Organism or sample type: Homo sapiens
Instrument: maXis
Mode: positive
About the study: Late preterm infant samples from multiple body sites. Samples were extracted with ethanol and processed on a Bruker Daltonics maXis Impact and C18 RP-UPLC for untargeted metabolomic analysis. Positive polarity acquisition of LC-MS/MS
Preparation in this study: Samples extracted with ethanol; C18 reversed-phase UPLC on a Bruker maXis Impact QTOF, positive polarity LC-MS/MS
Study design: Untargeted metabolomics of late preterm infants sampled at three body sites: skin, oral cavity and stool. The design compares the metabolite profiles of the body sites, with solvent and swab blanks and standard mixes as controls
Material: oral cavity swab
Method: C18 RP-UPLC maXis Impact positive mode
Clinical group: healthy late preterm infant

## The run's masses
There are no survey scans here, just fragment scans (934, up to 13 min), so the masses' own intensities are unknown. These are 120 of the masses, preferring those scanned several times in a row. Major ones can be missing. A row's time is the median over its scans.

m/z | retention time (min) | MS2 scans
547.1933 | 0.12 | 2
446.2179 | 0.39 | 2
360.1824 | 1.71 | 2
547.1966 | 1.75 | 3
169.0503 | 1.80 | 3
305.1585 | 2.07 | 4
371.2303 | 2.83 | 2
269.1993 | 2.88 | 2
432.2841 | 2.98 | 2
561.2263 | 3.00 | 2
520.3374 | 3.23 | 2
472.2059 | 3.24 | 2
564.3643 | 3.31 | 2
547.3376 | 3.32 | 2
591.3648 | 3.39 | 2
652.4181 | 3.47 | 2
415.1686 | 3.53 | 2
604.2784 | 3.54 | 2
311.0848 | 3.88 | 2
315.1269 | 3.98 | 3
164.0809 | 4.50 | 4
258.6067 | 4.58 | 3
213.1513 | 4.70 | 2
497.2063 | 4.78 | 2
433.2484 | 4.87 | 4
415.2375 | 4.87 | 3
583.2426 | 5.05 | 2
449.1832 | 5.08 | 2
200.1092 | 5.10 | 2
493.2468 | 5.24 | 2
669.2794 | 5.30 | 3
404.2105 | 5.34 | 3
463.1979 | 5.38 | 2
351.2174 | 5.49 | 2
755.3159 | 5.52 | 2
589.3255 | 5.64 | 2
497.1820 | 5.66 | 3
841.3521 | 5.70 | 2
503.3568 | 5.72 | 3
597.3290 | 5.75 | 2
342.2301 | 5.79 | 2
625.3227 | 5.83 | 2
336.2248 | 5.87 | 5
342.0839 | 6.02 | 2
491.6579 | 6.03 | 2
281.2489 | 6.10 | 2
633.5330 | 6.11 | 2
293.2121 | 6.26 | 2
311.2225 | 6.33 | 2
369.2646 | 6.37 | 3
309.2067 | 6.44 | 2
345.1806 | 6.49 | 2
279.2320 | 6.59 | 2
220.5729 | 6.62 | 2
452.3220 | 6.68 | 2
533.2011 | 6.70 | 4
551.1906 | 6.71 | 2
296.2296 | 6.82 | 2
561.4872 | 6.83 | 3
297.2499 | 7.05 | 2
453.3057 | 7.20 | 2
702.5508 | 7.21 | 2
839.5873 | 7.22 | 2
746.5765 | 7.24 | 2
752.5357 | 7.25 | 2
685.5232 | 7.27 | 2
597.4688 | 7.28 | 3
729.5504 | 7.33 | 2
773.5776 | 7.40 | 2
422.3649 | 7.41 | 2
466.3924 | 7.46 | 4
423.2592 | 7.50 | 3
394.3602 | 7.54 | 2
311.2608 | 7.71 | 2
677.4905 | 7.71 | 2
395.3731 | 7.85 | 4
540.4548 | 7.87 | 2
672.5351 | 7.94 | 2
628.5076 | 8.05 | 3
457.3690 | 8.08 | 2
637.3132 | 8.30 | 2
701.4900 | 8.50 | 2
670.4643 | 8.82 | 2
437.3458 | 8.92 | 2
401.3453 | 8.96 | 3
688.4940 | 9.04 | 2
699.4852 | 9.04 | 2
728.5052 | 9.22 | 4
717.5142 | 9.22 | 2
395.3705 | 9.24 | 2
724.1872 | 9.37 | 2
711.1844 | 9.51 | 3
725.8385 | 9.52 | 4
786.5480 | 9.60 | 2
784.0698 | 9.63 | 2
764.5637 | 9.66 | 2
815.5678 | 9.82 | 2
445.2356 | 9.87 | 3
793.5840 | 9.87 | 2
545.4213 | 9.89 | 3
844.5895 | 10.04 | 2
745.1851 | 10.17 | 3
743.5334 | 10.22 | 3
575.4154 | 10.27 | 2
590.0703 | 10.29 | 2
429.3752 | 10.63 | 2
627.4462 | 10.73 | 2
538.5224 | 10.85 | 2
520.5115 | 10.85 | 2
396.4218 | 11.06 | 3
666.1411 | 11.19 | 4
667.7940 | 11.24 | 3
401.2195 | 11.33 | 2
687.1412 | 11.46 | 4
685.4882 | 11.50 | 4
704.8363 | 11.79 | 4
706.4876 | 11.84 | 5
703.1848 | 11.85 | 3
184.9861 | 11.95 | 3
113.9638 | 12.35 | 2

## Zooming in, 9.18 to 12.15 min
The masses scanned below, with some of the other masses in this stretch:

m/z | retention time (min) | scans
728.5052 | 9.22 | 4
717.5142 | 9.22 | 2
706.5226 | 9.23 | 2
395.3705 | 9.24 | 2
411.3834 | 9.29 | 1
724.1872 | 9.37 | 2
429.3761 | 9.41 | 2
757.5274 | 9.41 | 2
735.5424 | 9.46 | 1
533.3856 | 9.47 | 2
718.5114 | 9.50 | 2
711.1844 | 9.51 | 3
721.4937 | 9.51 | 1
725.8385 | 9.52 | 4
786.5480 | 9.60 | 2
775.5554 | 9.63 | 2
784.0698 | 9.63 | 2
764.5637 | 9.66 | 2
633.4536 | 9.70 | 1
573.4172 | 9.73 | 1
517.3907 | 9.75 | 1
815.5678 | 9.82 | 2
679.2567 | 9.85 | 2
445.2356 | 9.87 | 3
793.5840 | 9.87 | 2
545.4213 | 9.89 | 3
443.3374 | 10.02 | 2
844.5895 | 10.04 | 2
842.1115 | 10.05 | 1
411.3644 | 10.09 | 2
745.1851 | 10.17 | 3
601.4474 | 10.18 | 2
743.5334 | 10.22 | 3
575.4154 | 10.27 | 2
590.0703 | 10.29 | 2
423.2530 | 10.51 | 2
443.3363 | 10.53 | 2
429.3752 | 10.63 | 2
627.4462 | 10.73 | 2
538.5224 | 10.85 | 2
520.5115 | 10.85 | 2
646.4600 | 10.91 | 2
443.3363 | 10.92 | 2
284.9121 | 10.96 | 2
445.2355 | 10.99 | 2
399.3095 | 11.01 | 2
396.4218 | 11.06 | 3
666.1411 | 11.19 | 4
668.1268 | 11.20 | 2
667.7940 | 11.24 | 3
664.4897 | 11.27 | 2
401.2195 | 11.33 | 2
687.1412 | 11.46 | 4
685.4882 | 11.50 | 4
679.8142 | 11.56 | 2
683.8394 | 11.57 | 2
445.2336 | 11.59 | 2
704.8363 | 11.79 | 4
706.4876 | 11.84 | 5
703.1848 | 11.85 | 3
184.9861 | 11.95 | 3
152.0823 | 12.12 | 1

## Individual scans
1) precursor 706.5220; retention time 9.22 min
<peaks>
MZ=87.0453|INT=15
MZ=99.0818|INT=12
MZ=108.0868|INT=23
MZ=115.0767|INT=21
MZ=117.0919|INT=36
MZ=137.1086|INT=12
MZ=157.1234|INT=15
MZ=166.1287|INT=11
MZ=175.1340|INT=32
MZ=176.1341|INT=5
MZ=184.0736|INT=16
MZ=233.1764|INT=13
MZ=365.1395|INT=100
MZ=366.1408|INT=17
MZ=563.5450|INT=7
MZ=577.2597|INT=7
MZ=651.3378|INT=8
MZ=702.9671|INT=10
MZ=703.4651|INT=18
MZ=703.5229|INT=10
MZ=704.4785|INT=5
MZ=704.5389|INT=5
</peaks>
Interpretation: Fragments with one fitting formula: 137.1086 C8H13N2+, 87.0453 C4H7O2+.

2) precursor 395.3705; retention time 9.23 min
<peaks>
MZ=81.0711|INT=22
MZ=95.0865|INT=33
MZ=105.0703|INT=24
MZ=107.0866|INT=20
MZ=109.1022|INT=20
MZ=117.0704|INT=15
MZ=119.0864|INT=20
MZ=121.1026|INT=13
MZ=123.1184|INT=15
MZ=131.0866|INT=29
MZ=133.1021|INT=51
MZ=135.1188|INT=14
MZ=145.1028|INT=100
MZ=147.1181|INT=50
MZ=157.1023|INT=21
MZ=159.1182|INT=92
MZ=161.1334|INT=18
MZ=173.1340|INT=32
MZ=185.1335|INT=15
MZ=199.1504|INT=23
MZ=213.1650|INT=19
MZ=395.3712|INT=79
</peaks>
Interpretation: Tentative composition C29H47+.
Chance of each structure: Ikshusterol, CCC(CCC(C)C1CCC2C3C(O)C=C4CC(O)CCC4(C)C3CCC12C)C(C)C as [M+H-2H2O]+, p=0.19 | Stigmast-4-ene-3,6-diol, CCC(CCC(C)C1CCC2C3CC(O)C4=CC(O)CCC4(C)C3CCC12C)C(C)C as [M+H-2H2O]+, p=0.04 | CCC(CCC(C)C1CCC2C3C=CC4=CC=CCC4(C)C3CCC12C)C(C)C as [M+H]+, p=0.04 | not listed, p=0.73
Peak formulas, by exact mass: 395.3712 = precursor | 213.1650 = C16H21+ | 199.1504 = C15H19+ | 185.1335 = C14H17+ | 173.1340 = C13H17+ | 161.1334 = C12H17+ | 159.1182 = C12H15+ | 157.1023 = C12H13+ | 147.1181 = C11H15+ | 145.1028 = C11H13+ | 135.1188 = C10H15+ | 133.1021 = C10H13+ | 131.0866 = C10H11+ | 123.1184 = C9H15+ | 121.1026 = C9H13+ | 119.0864 = C9H11+ | 117.0704 = C9H9+ | 109.1022 = C8H13+ | 107.0866 = C8H11+ | 105.0703 = C8H9+ | 95.0865 = C7H11+ | 81.0711 = C6H9+

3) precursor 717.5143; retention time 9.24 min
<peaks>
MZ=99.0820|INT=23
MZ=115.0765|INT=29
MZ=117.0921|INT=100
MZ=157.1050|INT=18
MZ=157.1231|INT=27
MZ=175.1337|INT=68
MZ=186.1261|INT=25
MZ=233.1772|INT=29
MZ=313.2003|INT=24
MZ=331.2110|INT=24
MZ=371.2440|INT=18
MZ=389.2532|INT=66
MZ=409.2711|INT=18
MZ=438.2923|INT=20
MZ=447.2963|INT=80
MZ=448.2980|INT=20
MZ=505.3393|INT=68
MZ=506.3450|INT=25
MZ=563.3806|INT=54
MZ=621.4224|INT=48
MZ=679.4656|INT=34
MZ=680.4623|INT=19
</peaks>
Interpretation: Candidate ion formulas, none certain: C46H69O6+, score 0.17.

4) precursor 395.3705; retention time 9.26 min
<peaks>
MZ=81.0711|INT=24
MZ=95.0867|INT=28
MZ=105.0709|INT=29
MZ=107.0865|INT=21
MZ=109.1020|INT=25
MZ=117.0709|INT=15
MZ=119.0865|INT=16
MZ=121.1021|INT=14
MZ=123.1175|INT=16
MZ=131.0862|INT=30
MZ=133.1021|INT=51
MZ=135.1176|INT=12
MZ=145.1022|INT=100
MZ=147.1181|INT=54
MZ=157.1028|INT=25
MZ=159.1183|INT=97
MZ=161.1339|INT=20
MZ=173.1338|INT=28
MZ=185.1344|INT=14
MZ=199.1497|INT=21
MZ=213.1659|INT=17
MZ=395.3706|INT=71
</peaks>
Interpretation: Tentative composition C29H47+. Likely class: Steroids and steroid derivatives.
Chance of each structure: Ikshusterol, CCC(CCC(C)C1CCC2C3C(O)C=C4CC(O)CCC4(C)C3CCC12C)C(C)C as [M+H-2H2O]+, p=0.19 | Stigmast-4-ene-3,6-diol, CCC(CCC(C)C1CCC2C3CC(O)C4=CC(O)CCC4(C)C3CCC12C)C(C)C as [M+H-2H2O]+, p=0.04 | CCC(CCC(C)C1CCC2C3C=CC4=CC=CCC4(C)C3CCC12C)C(C)C as [M+H]+, p=0.04 | not listed, p=0.73
Peak formulas, by exact mass: 395.3706 = precursor | 213.1659 = C16H21+ | 199.1497 = C15H19+ | 185.1344 = C14H17+ | 173.1338 = C13H17+ | 161.1339 = C12H17+ | 159.1183 = C12H15+ | 157.1028 = C12H13+ | 147.1181 = C11H15+ | 145.1022 = C11H13+ | 135.1176 = C10H15+ | 133.1021 = C10H13+ | 131.0862 = C10H11+ | 123.1175 = C9H15+ | 121.1021 = C9H13+ | 119.0865 = C9H11+ | 117.0709 = C9H9+ | 109.1020 = C8H13+ | 107.0865 = C8H11+ | 105.0709 = C8H9+ | 95.0867 = C7H11+ | 81.0711 = C6H9+

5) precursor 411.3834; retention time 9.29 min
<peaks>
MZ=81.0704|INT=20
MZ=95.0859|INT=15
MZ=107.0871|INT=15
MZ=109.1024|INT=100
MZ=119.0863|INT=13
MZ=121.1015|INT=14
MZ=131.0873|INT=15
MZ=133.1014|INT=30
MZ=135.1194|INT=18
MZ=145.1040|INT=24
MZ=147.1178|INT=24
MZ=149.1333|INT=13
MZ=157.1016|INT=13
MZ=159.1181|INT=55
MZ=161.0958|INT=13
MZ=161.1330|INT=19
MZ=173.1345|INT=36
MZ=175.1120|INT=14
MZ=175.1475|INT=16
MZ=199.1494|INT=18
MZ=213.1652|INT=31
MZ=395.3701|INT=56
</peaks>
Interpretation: C26H51O3+; most likely C26H50O3 as [M+H]+. No structure assigned. This scan alone may not settle the call.
Peak formulas, by exact mass: 175.1475 = C13H19+ | 173.1345 = C13H17+ | 161.1330 = C12H17+ | 159.1181 = C12H15+ | 149.1333 = C11H17+ | 147.1178 = C11H15+ | 135.1194 = C10H15+ | 133.1014 = C10H13+ | 131.0873 = C10H11+ | 121.1015 = C9H13+ | 119.0863 = C9H11+ | 109.1024 = C8H13+ | 107.0871 = C8H11+ | 95.0859 = C7H11+ | 81.0704 = C6H9+

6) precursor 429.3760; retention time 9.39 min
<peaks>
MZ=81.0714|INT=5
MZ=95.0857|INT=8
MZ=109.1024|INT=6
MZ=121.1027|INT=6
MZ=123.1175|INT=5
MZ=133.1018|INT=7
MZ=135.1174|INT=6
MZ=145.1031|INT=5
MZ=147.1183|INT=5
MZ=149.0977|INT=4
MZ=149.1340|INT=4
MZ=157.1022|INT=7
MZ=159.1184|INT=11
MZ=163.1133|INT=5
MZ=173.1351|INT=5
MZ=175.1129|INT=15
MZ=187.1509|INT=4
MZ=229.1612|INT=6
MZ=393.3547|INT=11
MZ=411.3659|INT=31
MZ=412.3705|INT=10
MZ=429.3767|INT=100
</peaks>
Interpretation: [M+H]+ of C29H48O2; a weak lead is CCC(CCC(C)C1CCC2C3C(=O)C=C4CC(O)CCC4(C)C3CCC12C)C(C)C or something close to it. Likely class: Steroids and steroid derivatives.
Chance of each structure for C29H48O2 [M+H]+: CCC(CCC(C)C1CCC2C3C(=O)C=C4CC(O)CCC4(C)C3CCC12C)C(C)C, p=0.35 | CCC(CCC(C)C1CCC2C3C(C=O)=C4CC(O)CCC4(C)C3CCC12C)C(C)C, p=0.07 | Stigmastane-3,6-dione, CCC(CCC(C)C1CCC2C3CC(=O)C4CC(=O)CCC4(C)C3CCC12C)C(C)C, p=0.05 | not listed, p=0.53
Peak formulas, by exact mass: 429.3767 = precursor | 411.3659 = C29H47O+ loss of H2O | 393.3547 = C29H45+ loss of 2 H2O | 229.1612 = C16H21O+ | 187.1509 = C14H19+ | 175.1129 = C12H15O+ | 173.1351 = C13H17+ | 163.1133 = C11H15O+ | 159.1184 = C12H15+ | 157.1022 = C12H13+ | 149.1340 = C11H17+ | 149.0977 = C10H13O+ | 147.1183 = C11H15+ | 145.1031 = C11H13+ | 135.1174 = C10H15+ | 133.1018 = C10H13+ | 123.1175 = C9H15+ | 121.1027 = C9H13+ | 109.1024 = C8H13+ | 95.0857 = C7H11+ | 81.0714 = C6H9+

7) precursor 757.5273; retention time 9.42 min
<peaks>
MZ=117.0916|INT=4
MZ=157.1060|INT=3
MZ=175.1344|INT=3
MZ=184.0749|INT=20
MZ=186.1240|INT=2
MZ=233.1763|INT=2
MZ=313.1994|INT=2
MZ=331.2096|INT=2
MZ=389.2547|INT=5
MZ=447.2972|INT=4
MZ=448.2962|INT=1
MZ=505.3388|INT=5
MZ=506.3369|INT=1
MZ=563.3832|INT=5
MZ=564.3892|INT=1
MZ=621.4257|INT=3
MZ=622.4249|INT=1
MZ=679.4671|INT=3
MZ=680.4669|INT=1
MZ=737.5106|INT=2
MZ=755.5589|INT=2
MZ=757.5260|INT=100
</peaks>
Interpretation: Tentative composition C42H75N2NaO6P+. This ion alone may not settle the call.
Peak formulas, by exact mass: 757.5260 = precursor | 175.1344 = C9H19O3+ | 117.0916 = C6H13O2+

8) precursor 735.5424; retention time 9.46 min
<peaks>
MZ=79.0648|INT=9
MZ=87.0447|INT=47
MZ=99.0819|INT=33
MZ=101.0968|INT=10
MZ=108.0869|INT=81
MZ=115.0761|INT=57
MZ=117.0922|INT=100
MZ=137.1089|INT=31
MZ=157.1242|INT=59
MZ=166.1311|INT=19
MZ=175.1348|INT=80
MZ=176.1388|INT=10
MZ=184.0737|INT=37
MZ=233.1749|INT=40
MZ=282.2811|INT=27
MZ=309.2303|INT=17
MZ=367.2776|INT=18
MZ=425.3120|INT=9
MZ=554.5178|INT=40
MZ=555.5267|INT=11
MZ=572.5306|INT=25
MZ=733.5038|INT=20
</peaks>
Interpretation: Tentative composition C42H76N2O6P+. This scan alone may not settle the call.
Peak formulas, by exact mass: 282.2811 = C18H36NO+ | 184.0737 = C5H15NO4P+ | 157.1242 = C9H17O2+ | 117.0922 = C6H13O2+ | 115.0761 = C6H11O2+ | 101.0968 = C6H13O+ | 99.0819 = C6H11O+ | 87.0447 = C4H7O2+

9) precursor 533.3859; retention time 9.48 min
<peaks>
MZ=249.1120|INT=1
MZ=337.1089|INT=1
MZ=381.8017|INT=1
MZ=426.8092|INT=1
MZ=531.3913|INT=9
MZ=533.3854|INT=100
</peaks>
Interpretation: Tentative composition C30H54NaO6+. This ion alone may not settle the call.

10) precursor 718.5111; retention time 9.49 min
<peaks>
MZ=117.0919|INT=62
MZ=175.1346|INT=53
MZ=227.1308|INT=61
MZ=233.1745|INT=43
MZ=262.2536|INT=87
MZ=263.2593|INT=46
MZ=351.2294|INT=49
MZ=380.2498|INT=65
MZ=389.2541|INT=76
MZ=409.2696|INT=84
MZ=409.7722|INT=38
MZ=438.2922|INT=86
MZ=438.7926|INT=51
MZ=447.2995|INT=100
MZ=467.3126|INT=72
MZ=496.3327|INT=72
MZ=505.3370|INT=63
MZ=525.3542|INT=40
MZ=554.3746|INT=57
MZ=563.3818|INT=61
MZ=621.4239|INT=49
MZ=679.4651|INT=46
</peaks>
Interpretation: Candidate ion formulas, none certain: C38H72NO11+, score 0.22.

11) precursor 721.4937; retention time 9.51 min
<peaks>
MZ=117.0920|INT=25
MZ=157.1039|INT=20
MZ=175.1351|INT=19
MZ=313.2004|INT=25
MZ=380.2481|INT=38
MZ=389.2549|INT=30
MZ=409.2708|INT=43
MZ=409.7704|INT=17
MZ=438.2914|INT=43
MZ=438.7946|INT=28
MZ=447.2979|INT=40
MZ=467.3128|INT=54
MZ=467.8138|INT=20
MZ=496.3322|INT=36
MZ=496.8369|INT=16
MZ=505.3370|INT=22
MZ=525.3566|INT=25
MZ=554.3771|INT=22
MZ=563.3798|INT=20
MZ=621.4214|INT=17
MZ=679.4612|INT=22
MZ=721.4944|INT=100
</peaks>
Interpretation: Tentative composition C39H70NaO10+. This ion alone may not settle the call.
Peak formulas, by exact mass: 721.4944 = precursor | 175.1351 = C9H19O3+ | 157.1039 = C12H13+ | 117.0920 = C6H13O2+

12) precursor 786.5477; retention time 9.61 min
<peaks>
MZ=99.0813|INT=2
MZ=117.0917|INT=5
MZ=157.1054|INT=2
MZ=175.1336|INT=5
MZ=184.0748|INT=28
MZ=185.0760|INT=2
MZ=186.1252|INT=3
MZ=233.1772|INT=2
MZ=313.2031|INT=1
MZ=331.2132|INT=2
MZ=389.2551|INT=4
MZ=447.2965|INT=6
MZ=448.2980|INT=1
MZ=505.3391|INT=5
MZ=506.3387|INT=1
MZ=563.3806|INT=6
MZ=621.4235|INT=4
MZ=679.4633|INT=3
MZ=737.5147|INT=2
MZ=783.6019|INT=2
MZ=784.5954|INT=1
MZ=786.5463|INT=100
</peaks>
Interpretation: Tentative composition C44H78NNaO7P+. This ion alone may not settle the call.
Peak formulas, by exact mass: 786.5463 = precursor | 621.4235 = C34H63NaO6P+ | 233.1772 = C12H25O4+ | 186.1252 = C11H17NNa+ | 175.1336 = C9H19O3+ | 117.0917 = C6H13O2+ | 99.0813 = C6H11O+

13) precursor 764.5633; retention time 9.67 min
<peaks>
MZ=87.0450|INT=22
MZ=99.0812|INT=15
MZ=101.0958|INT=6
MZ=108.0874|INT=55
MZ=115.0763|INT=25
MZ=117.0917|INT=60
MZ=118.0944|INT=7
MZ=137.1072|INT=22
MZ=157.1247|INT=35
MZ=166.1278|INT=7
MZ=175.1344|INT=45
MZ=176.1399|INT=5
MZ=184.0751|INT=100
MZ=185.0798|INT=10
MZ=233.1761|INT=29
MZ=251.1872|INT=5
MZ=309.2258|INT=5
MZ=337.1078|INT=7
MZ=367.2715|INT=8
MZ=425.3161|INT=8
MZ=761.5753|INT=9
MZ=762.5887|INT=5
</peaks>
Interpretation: [M+H]+ of PC O-36:6, C44H78NO7P (rule-based lipid annotation).
Peak formulas, by exact mass: 233.1761 = C12H25O4+ | 175.1344 = C9H19O3+ | 157.1247 = C9H17O2+ | 117.0917 = C6H13O2+ | 115.0763 = C6H11O2+ | 101.0958 = C6H13O+ | 99.0812 = C6H11O+ | 87.0450 = C4H7O2+

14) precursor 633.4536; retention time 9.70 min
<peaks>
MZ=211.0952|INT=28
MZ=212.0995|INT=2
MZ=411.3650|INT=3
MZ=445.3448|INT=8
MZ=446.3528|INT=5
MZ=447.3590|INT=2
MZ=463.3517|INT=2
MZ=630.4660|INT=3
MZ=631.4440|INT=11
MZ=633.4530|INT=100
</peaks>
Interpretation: C39H62NaO5+; most likely C39H62O5 as [M+Na]+. No structure assigned. This ion alone may not settle the call.
Peak formulas, by exact mass: 633.4530 = precursor | 463.3517 = C30H48NaO2+

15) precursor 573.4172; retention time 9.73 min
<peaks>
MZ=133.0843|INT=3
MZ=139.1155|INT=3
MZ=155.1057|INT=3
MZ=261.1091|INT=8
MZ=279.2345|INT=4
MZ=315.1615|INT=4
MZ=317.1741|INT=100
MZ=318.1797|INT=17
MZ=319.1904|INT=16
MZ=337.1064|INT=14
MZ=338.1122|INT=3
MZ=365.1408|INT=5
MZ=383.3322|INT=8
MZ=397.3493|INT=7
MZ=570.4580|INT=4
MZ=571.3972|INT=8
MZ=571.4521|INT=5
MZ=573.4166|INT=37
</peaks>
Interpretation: C33H58NaO6+; most likely C33H58O6 as [M+Na]+. No structure assigned.
Peak formulas, by exact mass: 573.4166 = precursor | 317.1741 = C17H26NaO4+ | 261.1091 = C13H18NaO4+

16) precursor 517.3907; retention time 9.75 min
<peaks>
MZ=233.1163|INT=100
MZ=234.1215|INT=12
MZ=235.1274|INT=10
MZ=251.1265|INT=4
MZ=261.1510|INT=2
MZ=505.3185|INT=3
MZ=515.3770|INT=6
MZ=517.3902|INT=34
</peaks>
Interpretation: C30H54NaO5+; most likely C30H54O5 as [M+Na]+. No structure assigned.

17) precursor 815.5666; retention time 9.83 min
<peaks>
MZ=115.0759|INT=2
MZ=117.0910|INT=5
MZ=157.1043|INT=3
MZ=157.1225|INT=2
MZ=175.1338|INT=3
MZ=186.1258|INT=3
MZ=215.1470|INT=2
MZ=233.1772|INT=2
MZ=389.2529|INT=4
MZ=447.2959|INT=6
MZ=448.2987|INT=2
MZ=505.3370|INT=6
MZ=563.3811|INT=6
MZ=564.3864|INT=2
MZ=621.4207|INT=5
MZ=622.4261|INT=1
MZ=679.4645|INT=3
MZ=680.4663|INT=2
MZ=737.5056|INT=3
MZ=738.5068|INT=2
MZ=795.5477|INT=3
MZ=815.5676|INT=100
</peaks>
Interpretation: Tentative composition C46H81NaO8P+. This ion alone may not settle the call.
Peak formulas, by exact mass: 815.5676 = precursor | 563.3811 = C31H57NaO5P+ | 233.1772 = C12H25O4+ | 175.1338 = C9H19O3+ | 157.1225 = C9H17O2+ | 117.0910 = C6H13O2+ | 115.0759 = C6H11O2+

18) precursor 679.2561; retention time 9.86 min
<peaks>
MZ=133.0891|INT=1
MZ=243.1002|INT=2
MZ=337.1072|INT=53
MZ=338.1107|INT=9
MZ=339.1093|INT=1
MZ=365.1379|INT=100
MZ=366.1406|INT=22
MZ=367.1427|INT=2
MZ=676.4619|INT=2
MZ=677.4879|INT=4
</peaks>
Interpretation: Candidate ion formulas, none certain: C40H39O10+, score 0.16.

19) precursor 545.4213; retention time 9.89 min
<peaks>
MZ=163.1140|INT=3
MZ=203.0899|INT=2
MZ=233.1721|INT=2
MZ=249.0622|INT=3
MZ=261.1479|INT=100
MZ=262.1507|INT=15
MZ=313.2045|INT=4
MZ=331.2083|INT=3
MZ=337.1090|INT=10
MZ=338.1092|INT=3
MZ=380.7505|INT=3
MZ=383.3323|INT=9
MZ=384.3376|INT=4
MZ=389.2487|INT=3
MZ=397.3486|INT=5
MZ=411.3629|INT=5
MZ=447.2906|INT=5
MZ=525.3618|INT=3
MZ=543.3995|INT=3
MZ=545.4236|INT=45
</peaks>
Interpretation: C32H58NaO5+; most likely C32H58O5 as [M+Na]+. No structure assigned.
Chance of each structure for C32H58O5 [M+Na]+: CCCCCCCCCCCCCCCCCC(=O)OC1CCC(C)C23OC(C)C(CC(O)C12C)C3O (in silico), p=0.04 | CCCCCCCCCCCCCCCCCC(=O)OC1CCC(O)C2CC(=O)OC(C)CCCCC12 (in silico), p=0.03 | CCCCCCCCCCCCCCCCCOC1OC2OC3(C)CCC4C(C)CCC(C1C)C24OO3 (in silico), p=0.03 | not listed, p=0.90
Peak formulas, by exact mass: 545.4236 = precursor | 397.3486 = C26H46NaO+ | 383.3323 = C25H44NaO+

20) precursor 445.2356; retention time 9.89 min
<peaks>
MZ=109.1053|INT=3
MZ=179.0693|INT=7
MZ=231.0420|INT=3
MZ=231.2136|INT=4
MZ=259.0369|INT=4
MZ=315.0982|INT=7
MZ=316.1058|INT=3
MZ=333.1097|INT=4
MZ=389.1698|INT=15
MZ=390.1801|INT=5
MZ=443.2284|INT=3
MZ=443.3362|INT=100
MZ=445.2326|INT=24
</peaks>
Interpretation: Tentative composition C20H39NaO7P+. Some main peaks are unassigned, so the spectrum may be mixed.

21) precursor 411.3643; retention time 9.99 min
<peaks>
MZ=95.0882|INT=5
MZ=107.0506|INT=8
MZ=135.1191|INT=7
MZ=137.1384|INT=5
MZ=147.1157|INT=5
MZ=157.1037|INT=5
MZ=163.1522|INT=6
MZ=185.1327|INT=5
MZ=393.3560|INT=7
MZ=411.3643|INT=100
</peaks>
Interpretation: Ion formula C29H47O+; adduct and structure open.
Chance of each structure: C=C1CC(=C)C(O)CC1=CC=C1CCCC2(C)C1CCC2C(C)CCCC(C)(C)C as [M+H]+, p=0.15 | Lanosta-8,24-dien-3beta,23-diol, CC(C)=CC(O)CCC1CCC2(C)C3=C(CCC12C)C1(C)CCC(O)C(C)(C)C1CC3 as [M+H-H2O]+, p=0.10 | 24-allenyl-cholesterol, C=C=C(CCC(C)C1CCC2C3CC=C4CC(O)CCC4(C)C3CCC12C)C(C)C as [M+H]+, p=0.08 | not listed, p=0.67
Peak formulas, by exact mass: 411.3643 = precursor | 393.3560 = C29H45+ loss of H2O | 185.1327 = C14H17+ | 157.1037 = C12H13+ | 135.1191 = C10H15+ | 107.0506 = C7H7O+

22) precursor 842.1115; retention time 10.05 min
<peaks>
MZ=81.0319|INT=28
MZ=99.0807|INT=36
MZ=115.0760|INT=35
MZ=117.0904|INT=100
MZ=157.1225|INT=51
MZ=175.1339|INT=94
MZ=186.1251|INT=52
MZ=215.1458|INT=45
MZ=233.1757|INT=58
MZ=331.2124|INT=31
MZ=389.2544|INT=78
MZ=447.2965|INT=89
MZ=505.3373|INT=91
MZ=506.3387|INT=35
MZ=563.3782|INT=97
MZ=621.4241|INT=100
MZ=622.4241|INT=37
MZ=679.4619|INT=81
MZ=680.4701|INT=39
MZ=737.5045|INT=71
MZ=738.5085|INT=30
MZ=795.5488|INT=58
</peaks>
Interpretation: Unassigned.

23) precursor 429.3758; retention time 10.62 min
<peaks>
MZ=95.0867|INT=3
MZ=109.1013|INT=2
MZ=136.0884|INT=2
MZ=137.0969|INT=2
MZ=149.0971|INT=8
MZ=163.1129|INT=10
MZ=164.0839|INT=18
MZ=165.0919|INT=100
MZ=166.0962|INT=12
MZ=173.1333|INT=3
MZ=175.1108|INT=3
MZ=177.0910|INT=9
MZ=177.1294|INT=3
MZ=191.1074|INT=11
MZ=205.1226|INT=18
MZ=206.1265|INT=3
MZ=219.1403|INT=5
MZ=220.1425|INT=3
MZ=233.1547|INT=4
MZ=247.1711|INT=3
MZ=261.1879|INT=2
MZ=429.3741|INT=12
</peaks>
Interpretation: C29H49O2+; most likely C29H48O2 as [M+H]+. No structure assigned. Likely class: Prenol lipids.
Peak formulas, by exact mass: 429.3741 = precursor | 219.1403 = C14H19O2+ | 205.1226 = C13H17O2+ | 191.1074 = C12H15O2+ | 177.0910 = C11H13O2+ | 165.0919 = C10H13O2+ | 163.1129 = C11H15O+ | 149.0971 = C10H13O+

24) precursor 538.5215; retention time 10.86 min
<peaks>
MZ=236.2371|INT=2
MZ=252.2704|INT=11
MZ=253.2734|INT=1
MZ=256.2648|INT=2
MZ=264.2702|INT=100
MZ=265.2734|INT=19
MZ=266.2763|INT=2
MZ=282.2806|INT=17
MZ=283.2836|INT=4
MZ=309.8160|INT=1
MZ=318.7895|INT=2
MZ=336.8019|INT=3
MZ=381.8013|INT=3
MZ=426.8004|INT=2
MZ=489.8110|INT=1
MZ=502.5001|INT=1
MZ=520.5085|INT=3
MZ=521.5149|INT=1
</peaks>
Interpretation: Level 3: Cer 18:1;O2/16:0 | C34H67NO3 | [M+H]+.
Peak formulas, by exact mass: 282.2806 = C18H36NO+ | 264.2702 = C18H34N+ | 252.2704 = C17H34N+

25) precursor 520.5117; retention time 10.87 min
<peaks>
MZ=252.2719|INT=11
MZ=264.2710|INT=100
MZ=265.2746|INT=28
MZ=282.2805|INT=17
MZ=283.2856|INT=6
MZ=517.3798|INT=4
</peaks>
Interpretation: Comes out with scan 24, and the two masses fit one molecule, C34H67NO3, as [M+H]+ there and [M+H-H2O]+ here. Cer 18:1;O2/16:0, C34H67NO3, [M+H-H2O]+; ceramide by its class-specific fragments. Double-bond positions are not determined.
Peak formulas, by exact mass: 282.2805 = C18H36NO+ | 264.2710 = C18H34N+ | 252.2719 = C17H34N+

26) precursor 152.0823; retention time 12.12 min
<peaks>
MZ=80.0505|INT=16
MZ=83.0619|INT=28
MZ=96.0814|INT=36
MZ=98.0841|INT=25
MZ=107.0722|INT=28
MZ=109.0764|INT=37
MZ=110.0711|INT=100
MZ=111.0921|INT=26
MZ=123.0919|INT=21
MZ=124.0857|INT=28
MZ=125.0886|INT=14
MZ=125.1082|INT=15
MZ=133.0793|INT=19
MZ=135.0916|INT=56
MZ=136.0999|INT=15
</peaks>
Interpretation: Ion formula C7H10N3O+; adduct and structure open.
Chance of each structure for C7H11N3O2 [M+H-H2O]+: 1-Methyl-L-histidine, Cn1cnc(CC(N)C(=O)O)c1, p=0.24 | not listed, p=0.76
Peak formulas, by exact mass: 124.0857 = C6H10N3+ loss of CO | 110.0711 = C5H8N3+ loss of C2H2O | 109.0764 = C6H9N2+ loss of HNCO | 96.0814 = C6H10N+ loss of CN2O | 83.0619 = C4H7N2+ loss of C3H3NO | 80.0505 = C5H6N+ loss of C2H4N2O

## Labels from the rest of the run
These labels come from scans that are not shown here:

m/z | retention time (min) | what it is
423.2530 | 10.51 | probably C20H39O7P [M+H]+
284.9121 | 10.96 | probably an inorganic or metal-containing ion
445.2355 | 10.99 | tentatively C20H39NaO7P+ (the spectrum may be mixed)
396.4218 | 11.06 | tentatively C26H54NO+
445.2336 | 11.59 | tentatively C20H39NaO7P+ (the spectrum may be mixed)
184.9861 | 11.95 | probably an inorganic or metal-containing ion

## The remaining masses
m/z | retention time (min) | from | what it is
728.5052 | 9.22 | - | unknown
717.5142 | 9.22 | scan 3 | unknown
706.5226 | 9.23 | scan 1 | unknown
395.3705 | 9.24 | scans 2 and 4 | tentatively C29H47+
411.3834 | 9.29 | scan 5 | probably C26H50O3 [M+H]+
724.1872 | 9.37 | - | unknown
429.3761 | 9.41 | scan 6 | tentatively CCC(CCC(C)C1CCC2C3C(=O)C=C4CC(O)CCC4(C)C3CCC12C)C(C)C or an isomer, C29H48O2 [M+H]+
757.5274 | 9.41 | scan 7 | tentatively C42H75N2NaO6P+
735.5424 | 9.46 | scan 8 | tentatively C42H76N2O6P+
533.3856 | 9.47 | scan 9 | tentatively C30H54NaO6+
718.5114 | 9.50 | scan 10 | unknown
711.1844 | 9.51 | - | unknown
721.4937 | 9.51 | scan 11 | tentatively C39H70NaO10+
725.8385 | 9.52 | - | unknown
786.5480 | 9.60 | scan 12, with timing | probably [M+Na]+ of the molecule that gives 764.5637 (PC O-36:6)
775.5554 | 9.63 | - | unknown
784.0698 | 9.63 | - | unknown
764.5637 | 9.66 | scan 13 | PC O-36:6, C44H78NO7P [M+H]+
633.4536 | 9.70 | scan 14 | probably C39H62O5 [M+Na]+
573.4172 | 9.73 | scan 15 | probably C33H58O6 [M+Na]+
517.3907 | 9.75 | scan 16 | probably C30H54O5 [M+Na]+
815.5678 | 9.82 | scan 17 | tentatively C46H81NaO8P+
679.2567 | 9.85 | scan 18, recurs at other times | unknown (perhaps background, or a peak's tail)
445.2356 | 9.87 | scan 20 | tentatively C20H39NaO7P+ (the spectrum may be mixed)
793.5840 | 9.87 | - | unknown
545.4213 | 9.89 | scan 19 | probably C32H58O5 [M+Na]+
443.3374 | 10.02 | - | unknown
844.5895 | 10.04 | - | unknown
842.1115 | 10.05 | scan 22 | unknown
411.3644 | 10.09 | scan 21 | C29H47O+
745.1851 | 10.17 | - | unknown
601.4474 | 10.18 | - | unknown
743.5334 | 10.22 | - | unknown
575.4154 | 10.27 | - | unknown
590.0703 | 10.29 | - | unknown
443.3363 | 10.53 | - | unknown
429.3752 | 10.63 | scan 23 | probably C29H48O2 [M+H]+
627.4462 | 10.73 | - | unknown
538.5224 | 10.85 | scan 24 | Cer 18:1;O2/16:0, C34H67NO3 [M+H]+
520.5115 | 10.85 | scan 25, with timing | probably [M+H-H2O]+ of the molecule that gives 538.5224 (Cer 18:1;O2/16:0)
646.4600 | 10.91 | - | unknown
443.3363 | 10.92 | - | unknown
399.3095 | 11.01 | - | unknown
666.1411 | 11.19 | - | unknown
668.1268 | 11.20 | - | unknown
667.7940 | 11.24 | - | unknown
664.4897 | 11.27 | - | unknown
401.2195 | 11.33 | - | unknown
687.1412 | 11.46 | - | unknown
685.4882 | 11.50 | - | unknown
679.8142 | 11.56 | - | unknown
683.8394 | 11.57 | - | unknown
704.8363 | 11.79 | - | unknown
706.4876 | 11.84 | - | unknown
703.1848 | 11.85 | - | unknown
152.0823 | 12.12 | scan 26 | C7H10N3O+

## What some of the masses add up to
- At 9.66 min, 2 masses probably come from one molecule, PC O-36:6 (C44H78NO7P): 764.5637 [M+H]+ and 786.5480 [M+Na]+.
- At 10.85 min, 2 masses probably come from one molecule, Cer 18:1;O2/16:0 (C34H67NO3): 538.5224 [M+H]+ and 520.5115 [M+H-H2O]+.